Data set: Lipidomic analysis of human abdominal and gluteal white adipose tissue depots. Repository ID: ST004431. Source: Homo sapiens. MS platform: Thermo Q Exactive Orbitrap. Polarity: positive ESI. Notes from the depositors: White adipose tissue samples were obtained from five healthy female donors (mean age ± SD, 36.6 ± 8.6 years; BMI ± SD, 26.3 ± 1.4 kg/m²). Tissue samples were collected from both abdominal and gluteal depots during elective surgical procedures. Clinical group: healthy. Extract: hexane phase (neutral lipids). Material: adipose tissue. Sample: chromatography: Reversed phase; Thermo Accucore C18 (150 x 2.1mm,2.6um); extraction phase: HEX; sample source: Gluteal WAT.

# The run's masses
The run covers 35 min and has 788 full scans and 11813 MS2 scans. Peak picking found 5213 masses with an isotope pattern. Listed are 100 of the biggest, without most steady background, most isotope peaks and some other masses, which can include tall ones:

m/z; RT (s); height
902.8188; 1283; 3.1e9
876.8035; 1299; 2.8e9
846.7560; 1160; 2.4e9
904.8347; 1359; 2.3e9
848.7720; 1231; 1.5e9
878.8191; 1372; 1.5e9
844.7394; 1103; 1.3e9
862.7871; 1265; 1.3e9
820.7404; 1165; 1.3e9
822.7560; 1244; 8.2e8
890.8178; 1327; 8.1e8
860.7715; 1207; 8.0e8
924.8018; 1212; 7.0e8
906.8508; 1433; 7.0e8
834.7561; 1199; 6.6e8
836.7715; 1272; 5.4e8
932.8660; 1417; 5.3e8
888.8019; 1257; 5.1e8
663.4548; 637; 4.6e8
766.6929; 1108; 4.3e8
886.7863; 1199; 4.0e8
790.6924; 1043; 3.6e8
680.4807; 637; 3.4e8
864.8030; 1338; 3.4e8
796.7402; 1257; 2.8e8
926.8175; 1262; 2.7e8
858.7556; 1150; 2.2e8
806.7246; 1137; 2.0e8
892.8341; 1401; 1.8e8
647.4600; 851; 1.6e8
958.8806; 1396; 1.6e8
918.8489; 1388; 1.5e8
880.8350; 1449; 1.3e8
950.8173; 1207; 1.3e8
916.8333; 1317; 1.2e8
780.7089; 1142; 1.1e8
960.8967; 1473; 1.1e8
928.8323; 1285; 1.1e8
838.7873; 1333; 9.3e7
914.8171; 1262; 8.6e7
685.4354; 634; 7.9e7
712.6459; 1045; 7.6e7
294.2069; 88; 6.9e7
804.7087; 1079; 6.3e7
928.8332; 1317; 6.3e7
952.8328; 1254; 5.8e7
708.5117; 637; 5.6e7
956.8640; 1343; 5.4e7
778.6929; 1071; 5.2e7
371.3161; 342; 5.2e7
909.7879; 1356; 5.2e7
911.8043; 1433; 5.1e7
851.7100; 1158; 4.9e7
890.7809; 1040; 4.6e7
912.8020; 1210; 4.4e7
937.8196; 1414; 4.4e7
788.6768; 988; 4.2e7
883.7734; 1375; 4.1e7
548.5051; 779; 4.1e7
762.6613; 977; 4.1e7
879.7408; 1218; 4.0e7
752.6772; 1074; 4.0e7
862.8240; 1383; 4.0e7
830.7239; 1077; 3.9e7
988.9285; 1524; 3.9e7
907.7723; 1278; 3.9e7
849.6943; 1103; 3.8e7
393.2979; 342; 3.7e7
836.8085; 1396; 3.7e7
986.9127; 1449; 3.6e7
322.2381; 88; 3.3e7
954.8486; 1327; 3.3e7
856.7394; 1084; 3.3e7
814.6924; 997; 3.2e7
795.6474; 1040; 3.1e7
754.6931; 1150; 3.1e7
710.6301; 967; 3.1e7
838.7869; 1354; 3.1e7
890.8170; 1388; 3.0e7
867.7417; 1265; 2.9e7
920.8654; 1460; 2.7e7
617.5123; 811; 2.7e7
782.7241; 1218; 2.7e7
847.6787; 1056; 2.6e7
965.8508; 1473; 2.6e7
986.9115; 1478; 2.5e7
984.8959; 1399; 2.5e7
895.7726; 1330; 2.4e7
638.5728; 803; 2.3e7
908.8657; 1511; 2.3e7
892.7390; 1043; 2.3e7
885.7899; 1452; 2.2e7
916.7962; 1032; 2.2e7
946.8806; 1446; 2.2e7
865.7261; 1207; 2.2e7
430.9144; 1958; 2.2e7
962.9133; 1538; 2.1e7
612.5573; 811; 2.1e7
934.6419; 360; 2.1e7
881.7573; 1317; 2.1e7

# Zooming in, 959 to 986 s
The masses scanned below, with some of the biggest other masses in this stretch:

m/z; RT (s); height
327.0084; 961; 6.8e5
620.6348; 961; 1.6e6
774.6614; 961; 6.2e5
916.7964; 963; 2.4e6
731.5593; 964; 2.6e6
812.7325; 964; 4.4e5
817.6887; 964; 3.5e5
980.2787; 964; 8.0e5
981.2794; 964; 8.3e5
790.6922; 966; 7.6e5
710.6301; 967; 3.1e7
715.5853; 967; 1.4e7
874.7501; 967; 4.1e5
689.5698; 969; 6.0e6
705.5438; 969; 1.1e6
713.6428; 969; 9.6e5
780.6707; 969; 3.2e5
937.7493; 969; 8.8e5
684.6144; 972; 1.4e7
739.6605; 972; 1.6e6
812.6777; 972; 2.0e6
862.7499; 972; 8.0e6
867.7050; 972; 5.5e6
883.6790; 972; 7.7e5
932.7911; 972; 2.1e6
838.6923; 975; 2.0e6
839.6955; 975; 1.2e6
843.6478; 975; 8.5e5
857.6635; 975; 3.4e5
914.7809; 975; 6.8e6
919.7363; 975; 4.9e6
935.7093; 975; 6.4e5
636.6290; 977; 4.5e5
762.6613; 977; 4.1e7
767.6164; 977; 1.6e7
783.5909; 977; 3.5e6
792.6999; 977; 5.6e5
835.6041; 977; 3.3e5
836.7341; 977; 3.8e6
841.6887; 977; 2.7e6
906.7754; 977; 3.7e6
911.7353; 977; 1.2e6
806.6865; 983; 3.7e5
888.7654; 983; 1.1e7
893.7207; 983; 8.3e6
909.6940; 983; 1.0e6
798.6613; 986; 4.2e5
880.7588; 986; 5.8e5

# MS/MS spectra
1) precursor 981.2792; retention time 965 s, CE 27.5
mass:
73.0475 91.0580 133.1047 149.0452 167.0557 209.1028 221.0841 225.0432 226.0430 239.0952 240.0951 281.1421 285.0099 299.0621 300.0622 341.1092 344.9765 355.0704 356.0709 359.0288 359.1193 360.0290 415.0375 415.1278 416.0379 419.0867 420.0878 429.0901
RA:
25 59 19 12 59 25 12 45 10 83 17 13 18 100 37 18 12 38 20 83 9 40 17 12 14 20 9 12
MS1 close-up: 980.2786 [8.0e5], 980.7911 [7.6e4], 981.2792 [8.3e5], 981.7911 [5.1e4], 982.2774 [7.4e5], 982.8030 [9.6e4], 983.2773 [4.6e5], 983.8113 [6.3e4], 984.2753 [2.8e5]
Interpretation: Reads as siloxane background ion. Confidence 0.95.

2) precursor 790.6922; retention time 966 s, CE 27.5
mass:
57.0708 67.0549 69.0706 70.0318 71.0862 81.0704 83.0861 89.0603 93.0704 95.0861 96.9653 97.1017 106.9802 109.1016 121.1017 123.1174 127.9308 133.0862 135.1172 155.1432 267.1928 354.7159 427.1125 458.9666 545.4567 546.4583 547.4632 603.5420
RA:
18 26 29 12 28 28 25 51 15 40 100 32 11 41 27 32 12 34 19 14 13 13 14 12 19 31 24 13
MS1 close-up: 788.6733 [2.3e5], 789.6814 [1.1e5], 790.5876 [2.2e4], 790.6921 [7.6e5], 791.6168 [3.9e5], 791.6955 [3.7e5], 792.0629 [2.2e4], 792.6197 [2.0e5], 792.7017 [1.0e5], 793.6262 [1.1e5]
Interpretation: Tentative composition C49H92NO6+. A better scan would help confirm this. Confidence 0.78.
Annotated peaks:
547.4632 C34H61NO4+•
155.1432 C10H19O+
109.1016 C8H13+
97.1017 C7H13+
95.0861 C7H11+
93.0704 C7H9+
83.0861 C6H11+
81.0704 C6H9+
71.0862 C5H11+
69.0706 C5H9+
67.0549 C5H7+
57.0708 C4H9+

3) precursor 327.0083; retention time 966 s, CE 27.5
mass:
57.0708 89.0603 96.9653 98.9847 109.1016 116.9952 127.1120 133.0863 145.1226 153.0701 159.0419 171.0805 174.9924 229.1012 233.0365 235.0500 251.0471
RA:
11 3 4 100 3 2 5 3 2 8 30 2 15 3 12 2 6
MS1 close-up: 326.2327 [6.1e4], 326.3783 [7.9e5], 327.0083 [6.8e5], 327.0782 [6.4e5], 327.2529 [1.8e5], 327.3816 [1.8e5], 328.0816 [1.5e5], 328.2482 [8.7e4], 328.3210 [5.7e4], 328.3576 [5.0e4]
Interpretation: Tentative composition C9H19Cl3O4P+. Confidence 0.88. Likely class: Organic phosphoric acids and derivatives. The spectrum may be mixed.
Annotated peaks:
127.1120 C8H15O+
57.0708 C4H9+

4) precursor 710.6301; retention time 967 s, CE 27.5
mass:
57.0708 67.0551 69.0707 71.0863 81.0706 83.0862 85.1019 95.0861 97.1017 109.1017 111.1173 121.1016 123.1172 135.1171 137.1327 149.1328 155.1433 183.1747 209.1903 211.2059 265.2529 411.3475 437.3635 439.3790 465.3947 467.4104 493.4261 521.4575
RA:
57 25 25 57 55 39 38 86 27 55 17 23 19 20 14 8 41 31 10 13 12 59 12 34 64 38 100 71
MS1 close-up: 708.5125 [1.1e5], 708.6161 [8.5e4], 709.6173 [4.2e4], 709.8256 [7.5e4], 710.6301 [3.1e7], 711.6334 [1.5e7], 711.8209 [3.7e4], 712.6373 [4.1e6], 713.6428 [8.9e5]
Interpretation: [M+NH4]+ of TG 40:1, C43H80O6 (rule-based lipid annotation). Sum composition; the individual chains are not resolved.
Annotated peaks:
521.4575 C33H61O4+
493.4261 C31H57O4+
467.4104 C29H55O4+
465.3947 C29H53O4+
439.3790 C27H51O4+
437.3635 C27H49O4+
411.3475 C25H47O4+
265.2529 C18H33O+
211.2059 C14H27O+
209.1903 C14H25O+
183.1747 C12H23O+
155.1433 C10H19O+
137.1327 C10H17+
111.1173 C8H15+
109.1017 C8H13+
97.1017 C7H13+
95.0861 C7H11+
85.1019 C6H13+
83.0862 C6H11+
81.0706 C6H9+
71.0863 C5H11+
69.0707 C5H9+
67.0551 C5H7+
57.0708 C4H9+

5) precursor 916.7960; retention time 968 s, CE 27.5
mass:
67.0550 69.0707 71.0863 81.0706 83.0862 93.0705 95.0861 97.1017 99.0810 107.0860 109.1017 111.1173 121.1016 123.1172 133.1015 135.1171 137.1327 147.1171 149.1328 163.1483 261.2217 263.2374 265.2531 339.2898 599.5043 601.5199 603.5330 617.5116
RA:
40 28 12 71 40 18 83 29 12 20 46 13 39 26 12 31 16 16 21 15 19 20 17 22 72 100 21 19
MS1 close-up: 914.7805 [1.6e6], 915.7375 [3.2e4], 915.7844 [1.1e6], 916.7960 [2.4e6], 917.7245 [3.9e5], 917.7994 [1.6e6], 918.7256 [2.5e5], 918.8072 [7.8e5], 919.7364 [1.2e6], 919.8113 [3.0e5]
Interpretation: Tentative composition C57H106NO7+.
Annotated peaks:
601.5199 C39H69O4+
599.5043 C39H67O4+
339.2898 C21H39O3+
265.2531 C18H33O+
263.2374 C18H31O+
261.2217 C18H29O+
163.1483 C12H19+
147.1171 C11H15+
137.1327 C10H17+
133.1015 C10H13+
111.1173 C8H15+
109.1017 C8H13+
107.0860 C8H11+
99.0810 C6H11O+
97.1017 C7H13+
95.0861 C7H11+
93.0705 C7H9+
83.0862 C6H11+
81.0706 C6H9+
71.0863 C5H11+
69.0707 C5H9+
67.0550 C5H7+

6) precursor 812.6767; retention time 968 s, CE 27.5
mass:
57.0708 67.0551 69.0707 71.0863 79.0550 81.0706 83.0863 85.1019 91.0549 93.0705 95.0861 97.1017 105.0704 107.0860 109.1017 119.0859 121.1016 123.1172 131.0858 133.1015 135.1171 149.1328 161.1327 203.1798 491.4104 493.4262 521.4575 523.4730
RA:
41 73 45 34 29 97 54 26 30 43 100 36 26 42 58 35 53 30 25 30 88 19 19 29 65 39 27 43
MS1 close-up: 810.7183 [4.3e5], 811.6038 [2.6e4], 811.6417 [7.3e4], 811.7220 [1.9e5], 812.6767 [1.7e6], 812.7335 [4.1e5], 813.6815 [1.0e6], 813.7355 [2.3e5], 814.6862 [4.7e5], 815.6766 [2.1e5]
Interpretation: Ion C51H90NO6+, likely [M+NH4]+ of C51H86O6; structure open. Confidence 0.92. Likely class: Glycerolipids.
Annotated peaks:
523.4730 C33H63O4+
521.4575 C33H61O4+
493.4262 C31H57O4+
491.4104 C31H55O4+
203.1798 C15H23+
161.1327 C12H17+
133.1015 C10H13+
131.0858 C10H11+
119.0859 C9H11+
109.1017 C8H13+
107.0860 C8H11+
105.0704 C8H9+
97.1017 C7H13+
95.0861 C7H11+
93.0705 C7H9+
91.0549 C7H7+
85.1019 C6H13+
83.0863 C6H11+
81.0706 C6H9+
79.0550 C6H7+
71.0863 C5H11+
69.0707 C5H9+
67.0551 C5H7+
57.0708 C4H9+

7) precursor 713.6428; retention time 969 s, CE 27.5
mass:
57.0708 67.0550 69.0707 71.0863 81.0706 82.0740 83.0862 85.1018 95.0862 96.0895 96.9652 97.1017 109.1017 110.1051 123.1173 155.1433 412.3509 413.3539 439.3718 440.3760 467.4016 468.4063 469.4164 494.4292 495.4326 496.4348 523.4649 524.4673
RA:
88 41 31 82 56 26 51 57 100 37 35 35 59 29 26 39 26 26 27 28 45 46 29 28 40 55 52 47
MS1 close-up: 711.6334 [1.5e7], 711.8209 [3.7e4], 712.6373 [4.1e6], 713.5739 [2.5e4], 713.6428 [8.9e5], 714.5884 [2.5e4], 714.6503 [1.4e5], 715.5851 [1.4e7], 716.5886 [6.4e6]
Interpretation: Composition C42H85N2O6+; not identified further. This ion alone may not settle the call. Confidence 0.95.
Annotated peaks:
468.4063 C28H54NO4+
440.3760 C26H50NO4+
155.1433 C10H19O+
109.1017 C8H13+
97.1017 C7H13+
95.0862 C7H11+
85.1018 C6H13+
83.0862 C6H11+
81.0706 C6H9+
71.0863 C5H11+
69.0707 C5H9+
67.0550 C5H7+
57.0708 C4H9+

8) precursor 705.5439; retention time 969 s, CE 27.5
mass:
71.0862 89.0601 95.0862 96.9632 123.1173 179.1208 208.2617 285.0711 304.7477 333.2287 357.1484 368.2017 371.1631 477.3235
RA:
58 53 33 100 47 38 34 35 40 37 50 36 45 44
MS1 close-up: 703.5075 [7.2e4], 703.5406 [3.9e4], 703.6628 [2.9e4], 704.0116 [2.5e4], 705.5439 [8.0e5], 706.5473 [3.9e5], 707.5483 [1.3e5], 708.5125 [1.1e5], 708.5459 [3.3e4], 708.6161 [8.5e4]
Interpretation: Tentative composition C39H78O8P+. A better scan would help confirm this.

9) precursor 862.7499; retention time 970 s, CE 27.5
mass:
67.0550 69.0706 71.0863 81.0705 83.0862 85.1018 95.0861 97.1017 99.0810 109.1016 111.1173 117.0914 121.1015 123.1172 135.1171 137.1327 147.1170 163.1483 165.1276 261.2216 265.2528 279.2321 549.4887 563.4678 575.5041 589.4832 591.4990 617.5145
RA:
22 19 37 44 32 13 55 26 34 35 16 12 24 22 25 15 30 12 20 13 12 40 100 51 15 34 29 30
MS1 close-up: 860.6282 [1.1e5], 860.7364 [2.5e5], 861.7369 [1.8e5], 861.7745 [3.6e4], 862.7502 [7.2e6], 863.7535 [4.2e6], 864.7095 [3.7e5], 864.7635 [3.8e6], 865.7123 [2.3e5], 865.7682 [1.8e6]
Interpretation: Tentative composition C53H100NO7+.
Annotated peaks:
591.4990 C37H67O5+
575.5041 C37H67O4+
563.4678 C35H63O5+
549.4887 C35H65O4+
261.2216 C18H29O+
165.1276 C11H17O+
163.1483 C12H19+
147.1170 C11H15+
137.1327 C10H17+
117.0914 C6H13O2+
111.1173 C8H15+
109.1016 C8H13+
99.0810 C6H11O+
97.1017 C7H13+
95.0861 C7H11+
85.1018 C6H13+
83.0862 C6H11+
81.0705 C6H9+
71.0863 C5H11+
69.0706 C5H9+
67.0550 C5H7+

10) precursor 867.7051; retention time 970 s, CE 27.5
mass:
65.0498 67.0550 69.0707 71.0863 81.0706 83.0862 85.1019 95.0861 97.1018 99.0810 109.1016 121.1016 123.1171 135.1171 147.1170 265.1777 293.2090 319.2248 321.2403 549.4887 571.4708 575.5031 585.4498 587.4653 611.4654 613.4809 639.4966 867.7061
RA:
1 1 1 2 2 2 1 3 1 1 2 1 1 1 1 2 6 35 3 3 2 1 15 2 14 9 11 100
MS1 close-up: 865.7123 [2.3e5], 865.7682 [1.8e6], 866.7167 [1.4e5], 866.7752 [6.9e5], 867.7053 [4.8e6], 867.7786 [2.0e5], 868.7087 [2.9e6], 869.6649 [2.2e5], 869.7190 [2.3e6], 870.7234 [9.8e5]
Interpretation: Comes out with scan 9, and the two masses fit one molecule, C53H96O7, as [M+NH4]+ there and [M+Na]+ here. The ion is then C53H96NaO7+.
Annotated peaks:
867.7061 precursor
639.4966 C39H68NaO5+
611.4654 C37H64NaO5+
587.4653 C35H64NaO5+
585.4498 C35H62NaO5+
571.4708 C35H64NaO4+
319.2248 C18H32NaO3+
109.1016 C8H13+
95.0861 C7H11+
83.0862 C6H11+
81.0706 C6H9+
71.0863 C5H11+

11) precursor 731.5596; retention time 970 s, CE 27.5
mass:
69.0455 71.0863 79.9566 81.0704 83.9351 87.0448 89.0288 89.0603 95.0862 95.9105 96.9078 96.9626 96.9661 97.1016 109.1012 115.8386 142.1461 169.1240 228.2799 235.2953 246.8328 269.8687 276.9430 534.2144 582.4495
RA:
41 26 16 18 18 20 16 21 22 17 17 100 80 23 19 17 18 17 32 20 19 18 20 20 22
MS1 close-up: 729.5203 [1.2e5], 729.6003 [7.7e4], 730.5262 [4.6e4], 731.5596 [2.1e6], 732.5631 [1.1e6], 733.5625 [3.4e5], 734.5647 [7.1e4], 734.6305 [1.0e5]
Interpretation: Elutes with scan 4, and together they fit one molecule, C43H80O6, as [M+NH4]+ there and [M+K]+ here. From this scan alone: Tentative composition C41H80O8P+. A better scan would help confirm this.

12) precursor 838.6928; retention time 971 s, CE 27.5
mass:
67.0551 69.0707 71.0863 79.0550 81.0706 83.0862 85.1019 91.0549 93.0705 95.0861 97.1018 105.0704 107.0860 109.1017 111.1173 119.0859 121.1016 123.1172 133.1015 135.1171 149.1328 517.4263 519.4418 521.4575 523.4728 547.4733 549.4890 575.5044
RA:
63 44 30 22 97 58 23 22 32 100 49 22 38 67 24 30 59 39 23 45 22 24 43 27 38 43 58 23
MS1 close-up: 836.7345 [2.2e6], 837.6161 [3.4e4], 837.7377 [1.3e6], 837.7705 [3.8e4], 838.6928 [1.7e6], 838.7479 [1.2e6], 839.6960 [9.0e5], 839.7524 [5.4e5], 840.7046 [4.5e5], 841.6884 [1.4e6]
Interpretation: Ion C53H92NO6+, likely [M+NH4]+ of C53H88O6; structure open. Confidence 0.81.
Annotated peaks:
575.5044 C37H67O4+
549.4890 C35H65O4+
547.4733 C35H63O4+
523.4728 C33H63O4+
521.4575 C33H61O4+
519.4418 C33H59O4+
517.4263 C33H57O4+
133.1015 C10H13+
119.0859 C9H11+
111.1173 C8H15+
109.1017 C8H13+
107.0860 C8H11+
105.0704 C8H9+
97.1018 C7H13+
95.0861 C7H11+
93.0705 C7H9+
91.0549 C7H7+
85.1019 C6H13+
83.0862 C6H11+
81.0706 C6H9+
79.0550 C6H7+
71.0863 C5H11+
69.0707 C5H9+
67.0551 C5H7+

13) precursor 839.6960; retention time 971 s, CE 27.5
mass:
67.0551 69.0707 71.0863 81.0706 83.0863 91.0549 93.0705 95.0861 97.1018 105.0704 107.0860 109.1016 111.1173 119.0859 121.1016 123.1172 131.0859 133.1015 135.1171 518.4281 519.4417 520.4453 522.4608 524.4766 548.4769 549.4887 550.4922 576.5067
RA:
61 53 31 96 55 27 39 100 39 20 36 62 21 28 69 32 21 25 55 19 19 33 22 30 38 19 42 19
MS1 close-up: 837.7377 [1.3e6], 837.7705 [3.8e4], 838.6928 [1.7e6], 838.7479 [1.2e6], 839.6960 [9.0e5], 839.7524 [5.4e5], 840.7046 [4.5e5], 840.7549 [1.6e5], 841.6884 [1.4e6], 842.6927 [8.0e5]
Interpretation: Tentative composition C53H92NO6+.

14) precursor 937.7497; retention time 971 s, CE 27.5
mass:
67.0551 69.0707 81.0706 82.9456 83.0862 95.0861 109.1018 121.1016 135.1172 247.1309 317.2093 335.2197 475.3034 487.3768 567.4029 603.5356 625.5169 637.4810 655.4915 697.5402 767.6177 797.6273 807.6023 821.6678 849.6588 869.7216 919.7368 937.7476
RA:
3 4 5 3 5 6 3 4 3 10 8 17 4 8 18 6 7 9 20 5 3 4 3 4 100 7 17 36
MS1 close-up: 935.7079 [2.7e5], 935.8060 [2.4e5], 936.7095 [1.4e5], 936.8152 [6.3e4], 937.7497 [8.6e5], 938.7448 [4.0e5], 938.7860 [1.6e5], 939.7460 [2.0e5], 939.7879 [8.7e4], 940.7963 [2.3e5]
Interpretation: Tentative composition C57H102NaO8+.

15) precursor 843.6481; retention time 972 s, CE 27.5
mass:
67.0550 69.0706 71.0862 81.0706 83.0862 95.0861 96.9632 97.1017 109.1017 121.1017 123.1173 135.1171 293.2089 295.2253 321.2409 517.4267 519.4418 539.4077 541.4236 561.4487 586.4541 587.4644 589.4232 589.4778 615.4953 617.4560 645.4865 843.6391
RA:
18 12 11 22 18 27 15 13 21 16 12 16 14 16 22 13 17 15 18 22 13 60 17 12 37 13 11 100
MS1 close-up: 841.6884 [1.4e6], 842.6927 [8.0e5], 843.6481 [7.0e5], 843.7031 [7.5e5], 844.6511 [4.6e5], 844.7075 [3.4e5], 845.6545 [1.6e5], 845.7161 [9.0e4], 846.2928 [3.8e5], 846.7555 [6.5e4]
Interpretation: Comes out with scan 12, and together they fit one molecule, C53H88O6, as [M+NH4]+ there and [M+Na]+ here. The ion is then C53H88NaO6+.
Annotated peaks:
645.4865 C41H66NaO4+
617.4560 C39H62NaO4+
541.4236 C33H58NaO4+
539.4077 C33H56NaO4+
321.2409 C18H34NaO3+
295.2253 C16H32NaO3+
109.1017 C8H13+
97.1017 C7H13+
95.0861 C7H11+
83.0862 C6H11+
81.0706 C6H9+
71.0862 C5H11+
69.0706 C5H9+
67.0550 C5H7+

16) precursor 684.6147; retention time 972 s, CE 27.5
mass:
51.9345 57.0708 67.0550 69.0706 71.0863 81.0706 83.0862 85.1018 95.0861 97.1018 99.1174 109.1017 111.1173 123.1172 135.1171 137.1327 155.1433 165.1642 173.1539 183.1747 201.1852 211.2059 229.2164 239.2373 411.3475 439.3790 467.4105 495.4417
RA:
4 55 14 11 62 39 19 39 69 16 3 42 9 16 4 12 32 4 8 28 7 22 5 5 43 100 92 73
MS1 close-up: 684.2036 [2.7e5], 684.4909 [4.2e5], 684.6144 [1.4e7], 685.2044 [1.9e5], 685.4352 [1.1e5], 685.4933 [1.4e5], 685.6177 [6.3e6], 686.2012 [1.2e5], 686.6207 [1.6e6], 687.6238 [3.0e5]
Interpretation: triacylglycerol; TG 38:0; C41H78O6; [M+NH4]+.
Annotated peaks:
495.4417 C31H59O4+
467.4105 C29H55O4+
439.3790 C27H51O4+
411.3475 C25H47O4+
239.2373 C16H31O+
229.2164 C14H29O2+
211.2059 C14H27O+
201.1852 C12H25O2+
183.1747 C12H23O+
173.1539 C10H21O2+
155.1433 C10H19O+
137.1327 C10H17+
111.1173 C8H15+
109.1017 C8H13+
97.1018 C7H13+
95.0861 C7H11+
85.1018 C6H13+
83.0862 C6H11+
81.0706 C6H9+
71.0863 C5H11+
69.0706 C5H9+
67.0550 C5H7+
57.0708 C4H9+

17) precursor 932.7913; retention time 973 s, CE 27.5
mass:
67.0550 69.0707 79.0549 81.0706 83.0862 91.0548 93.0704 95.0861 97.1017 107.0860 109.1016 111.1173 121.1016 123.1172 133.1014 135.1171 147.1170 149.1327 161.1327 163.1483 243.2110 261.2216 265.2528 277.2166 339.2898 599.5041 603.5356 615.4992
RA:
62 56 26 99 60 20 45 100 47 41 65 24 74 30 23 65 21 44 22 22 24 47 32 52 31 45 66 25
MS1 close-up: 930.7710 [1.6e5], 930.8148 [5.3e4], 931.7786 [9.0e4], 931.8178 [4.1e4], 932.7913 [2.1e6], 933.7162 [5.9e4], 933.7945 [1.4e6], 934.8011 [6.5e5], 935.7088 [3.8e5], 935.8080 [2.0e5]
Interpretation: Tentative composition C57H106NO8+.
Annotated peaks:
615.4992 C39H67O5+
603.5356 C39H71O4+
599.5041 C39H67O4+
339.2898 C21H39O3+
277.2166 C18H29O2+
261.2216 C18H29O+
243.2110 C18H27+
163.1483 C12H19+
161.1327 C12H17+
147.1170 C11H15+
133.1014 C10H13+
111.1173 C8H15+
109.1016 C8H13+
107.0860 C8H11+
97.1017 C7H13+
95.0861 C7H11+
93.0704 C7H9+
91.0548 C7H7+
83.0862 C6H11+
81.0706 C6H9+
79.0549 C6H7+
69.0707 C5H9+
67.0550 C5H7+

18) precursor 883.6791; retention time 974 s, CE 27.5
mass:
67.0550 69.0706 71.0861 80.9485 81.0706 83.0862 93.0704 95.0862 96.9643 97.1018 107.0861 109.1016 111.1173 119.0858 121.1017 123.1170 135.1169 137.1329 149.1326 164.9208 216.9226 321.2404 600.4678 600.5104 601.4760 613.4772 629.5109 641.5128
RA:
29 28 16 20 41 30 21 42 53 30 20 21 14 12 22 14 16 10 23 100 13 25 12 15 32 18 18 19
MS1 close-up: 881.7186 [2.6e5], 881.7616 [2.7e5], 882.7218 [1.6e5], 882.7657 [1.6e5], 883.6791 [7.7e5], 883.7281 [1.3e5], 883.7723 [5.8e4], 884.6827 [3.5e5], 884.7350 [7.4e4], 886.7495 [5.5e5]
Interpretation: Elutes with scan 9, and together they fit one molecule, C53H96O7, as [M+NH4]+ there and [M+K]+ here. So this ion is probably C53H96KO7+.
Annotated peaks:
641.5128 C36H74KO6+
137.1329 C10H17+
119.0858 C9H11+
111.1173 C8H15+
109.1016 C8H13+
107.0861 C8H11+
97.1018 C7H13+
95.0862 C7H11+
93.0704 C7H9+
83.0862 C6H11+
81.0706 C6H9+
71.0861 C5H11+
69.0706 C5H9+
67.0550 C5H7+

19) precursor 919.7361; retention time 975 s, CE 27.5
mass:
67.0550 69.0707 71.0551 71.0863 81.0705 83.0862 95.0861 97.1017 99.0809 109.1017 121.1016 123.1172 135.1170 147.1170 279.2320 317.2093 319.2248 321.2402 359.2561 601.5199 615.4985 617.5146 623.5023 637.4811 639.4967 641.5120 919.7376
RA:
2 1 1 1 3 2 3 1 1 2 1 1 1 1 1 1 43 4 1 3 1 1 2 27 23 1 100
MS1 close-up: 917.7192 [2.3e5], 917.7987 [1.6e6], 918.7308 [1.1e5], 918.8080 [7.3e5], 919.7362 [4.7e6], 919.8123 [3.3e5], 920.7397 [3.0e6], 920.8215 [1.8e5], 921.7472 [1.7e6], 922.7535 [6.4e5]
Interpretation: Tentative composition C57H100NaO7+.
Annotated peaks:
919.7376 precursor
639.4967 C39H68NaO5+
637.4811 C39H66NaO5+
623.5023 C39H68NaO4+
319.2248 C18H32NaO3+
109.1017 C8H13+
95.0861 C7H11+
81.0705 C6H9+
67.0550 C5H7+

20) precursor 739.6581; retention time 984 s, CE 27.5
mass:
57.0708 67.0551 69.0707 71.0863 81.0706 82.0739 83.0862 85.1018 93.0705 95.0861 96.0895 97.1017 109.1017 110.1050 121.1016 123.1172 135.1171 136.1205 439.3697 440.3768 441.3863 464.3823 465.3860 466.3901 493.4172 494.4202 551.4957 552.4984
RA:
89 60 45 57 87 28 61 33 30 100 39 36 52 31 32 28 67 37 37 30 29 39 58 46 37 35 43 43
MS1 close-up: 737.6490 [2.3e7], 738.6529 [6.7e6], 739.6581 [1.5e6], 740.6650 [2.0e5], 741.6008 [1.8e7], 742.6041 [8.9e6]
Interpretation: Composition C44H87N2O6+; not identified further. This ion alone may not settle the call. Confidence 0.97.
Annotated peaks:
466.3901 C28H52NO4+
440.3768 C26H50NO4+
109.1017 C8H13+
97.1017 C7H13+
95.0861 C7H11+
93.0705 C7H9+
85.1018 C6H13+
83.0862 C6H11+
81.0706 C6H9+
71.0863 C5H11+
69.0707 C5H9+
67.0551 C5H7+
57.0708 C4H9+

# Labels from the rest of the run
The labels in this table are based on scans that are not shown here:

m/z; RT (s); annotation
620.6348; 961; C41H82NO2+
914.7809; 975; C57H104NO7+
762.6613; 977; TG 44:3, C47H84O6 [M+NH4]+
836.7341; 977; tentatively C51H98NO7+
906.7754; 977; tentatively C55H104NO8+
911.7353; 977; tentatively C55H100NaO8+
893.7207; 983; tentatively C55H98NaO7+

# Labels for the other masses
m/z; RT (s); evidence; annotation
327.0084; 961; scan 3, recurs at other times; tentatively C9H19Cl3O4P+ (the spectrum may be mixed) (perhaps background, or a peak's tail)
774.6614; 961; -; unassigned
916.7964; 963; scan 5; tentatively C57H106NO7+
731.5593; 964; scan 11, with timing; tentatively C41H80O8P+, though it may just be [M+K]+ of the molecule that gives 710.6301 (TG 40:1)
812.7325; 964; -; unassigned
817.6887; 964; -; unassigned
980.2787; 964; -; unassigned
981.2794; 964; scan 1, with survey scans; probably an isotope peak of 980.2787
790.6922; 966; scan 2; tentatively C49H92NO6+
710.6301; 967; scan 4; TG 40:1, C43H80O6 [M+NH4]+
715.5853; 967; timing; probably [M+Na]+ of the molecule that gives 710.6301 (TG 40:1)
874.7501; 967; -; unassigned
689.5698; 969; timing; probably [M+Na]+ of the molecule that gives 684.6144 (TG 38:0)
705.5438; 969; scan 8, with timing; tentatively C39H78O8P+, though it may just be [M+K]+ of the molecule that gives 684.6144 (TG 38:0)
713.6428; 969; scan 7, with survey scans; probably an isotope peak of 710.6301, and not the ion that its scan alone suggests
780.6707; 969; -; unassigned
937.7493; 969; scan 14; tentatively C57H102NaO8+
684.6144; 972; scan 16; TG 38:0, C41H78O6 [M+NH4]+
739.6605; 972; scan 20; probably C44H87N2O6+
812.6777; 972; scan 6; probably C51H86O6 [M+NH4]+
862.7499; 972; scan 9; tentatively C53H100NO7+, which with 867.7050 and 883.6790 fits [M+NH4]+ of C53H96O7
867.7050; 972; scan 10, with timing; probably [M+Na]+ of the molecule that gives 862.7499 (tentatively C53H96O7)
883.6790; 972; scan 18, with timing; probably [M+K]+ of the molecule that gives 862.7499 (tentatively C53H96O7)
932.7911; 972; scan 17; tentatively C57H106NO8+
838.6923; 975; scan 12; probably C53H88O6 [M+NH4]+
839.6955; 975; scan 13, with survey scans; probably an isotope peak of 838.6923
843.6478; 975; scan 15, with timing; probably [M+Na]+ of the molecule that gives 838.6923 (C53H88O6)
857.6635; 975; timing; probably [M+K]+ of the molecule that gives 836.7341 (tentatively C51H94O7)
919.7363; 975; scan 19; tentatively C57H100NaO7+
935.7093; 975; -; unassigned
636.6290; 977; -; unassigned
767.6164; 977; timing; probably [M+Na]+ of the molecule that gives 762.6613 (TG 44:3)
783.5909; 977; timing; probably [M+K]+ of the molecule that gives 762.6613 (TG 44:3)
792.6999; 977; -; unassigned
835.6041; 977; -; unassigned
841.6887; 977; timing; probably [M+Na]+ of the molecule that gives 836.7341 (tentatively C51H94O7)
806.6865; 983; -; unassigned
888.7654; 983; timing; probably [M+NH4]+ of the molecule that gives 893.7207 (tentatively C55H98O7)
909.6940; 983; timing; probably [M+K]+ of the molecule that gives 893.7207 (tentatively C55H98O7)
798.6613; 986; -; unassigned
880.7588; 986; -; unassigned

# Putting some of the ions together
- At 967 s, 2 masses probably come from one molecule, TG 40:1 (C43H80O6): 710.6301 [M+NH4]+ and 715.5853 [M+Na]+.
- At 972 s, 2 masses probably come from one molecule, TG 38:0 (C41H78O6): 684.6144 [M+NH4]+ and 689.5698 [M+Na]+.
- At 972 s, 3 masses probably come from one molecule, C53H96O7: 862.7499 [M+NH4]+, 867.7050 [M+Na]+ and 883.6790 [M+K]+.
- At 975 s, 2 masses probably come from one molecule, C53H88O6: 838.6923 [M+NH4]+ and 843.6478 [M+Na]+.
- At 977 s, 3 masses probably come from one molecule, TG 44:3 (C47H84O6): 762.6613 [M+NH4]+, 767.6164 [M+Na]+ and 783.5909 [M+K]+.
- At 977 s, 3 masses probably come from one molecule, C51H94O7: 836.7341 [M+NH4]+, 841.6887 [M+Na]+ and 857.6635 [M+K]+.
- At 983 s, 3 masses probably come from one molecule, C55H98O7: 893.7207 [M+Na]+, 888.7654 [M+NH4]+ and 909.6940 [M+K]+.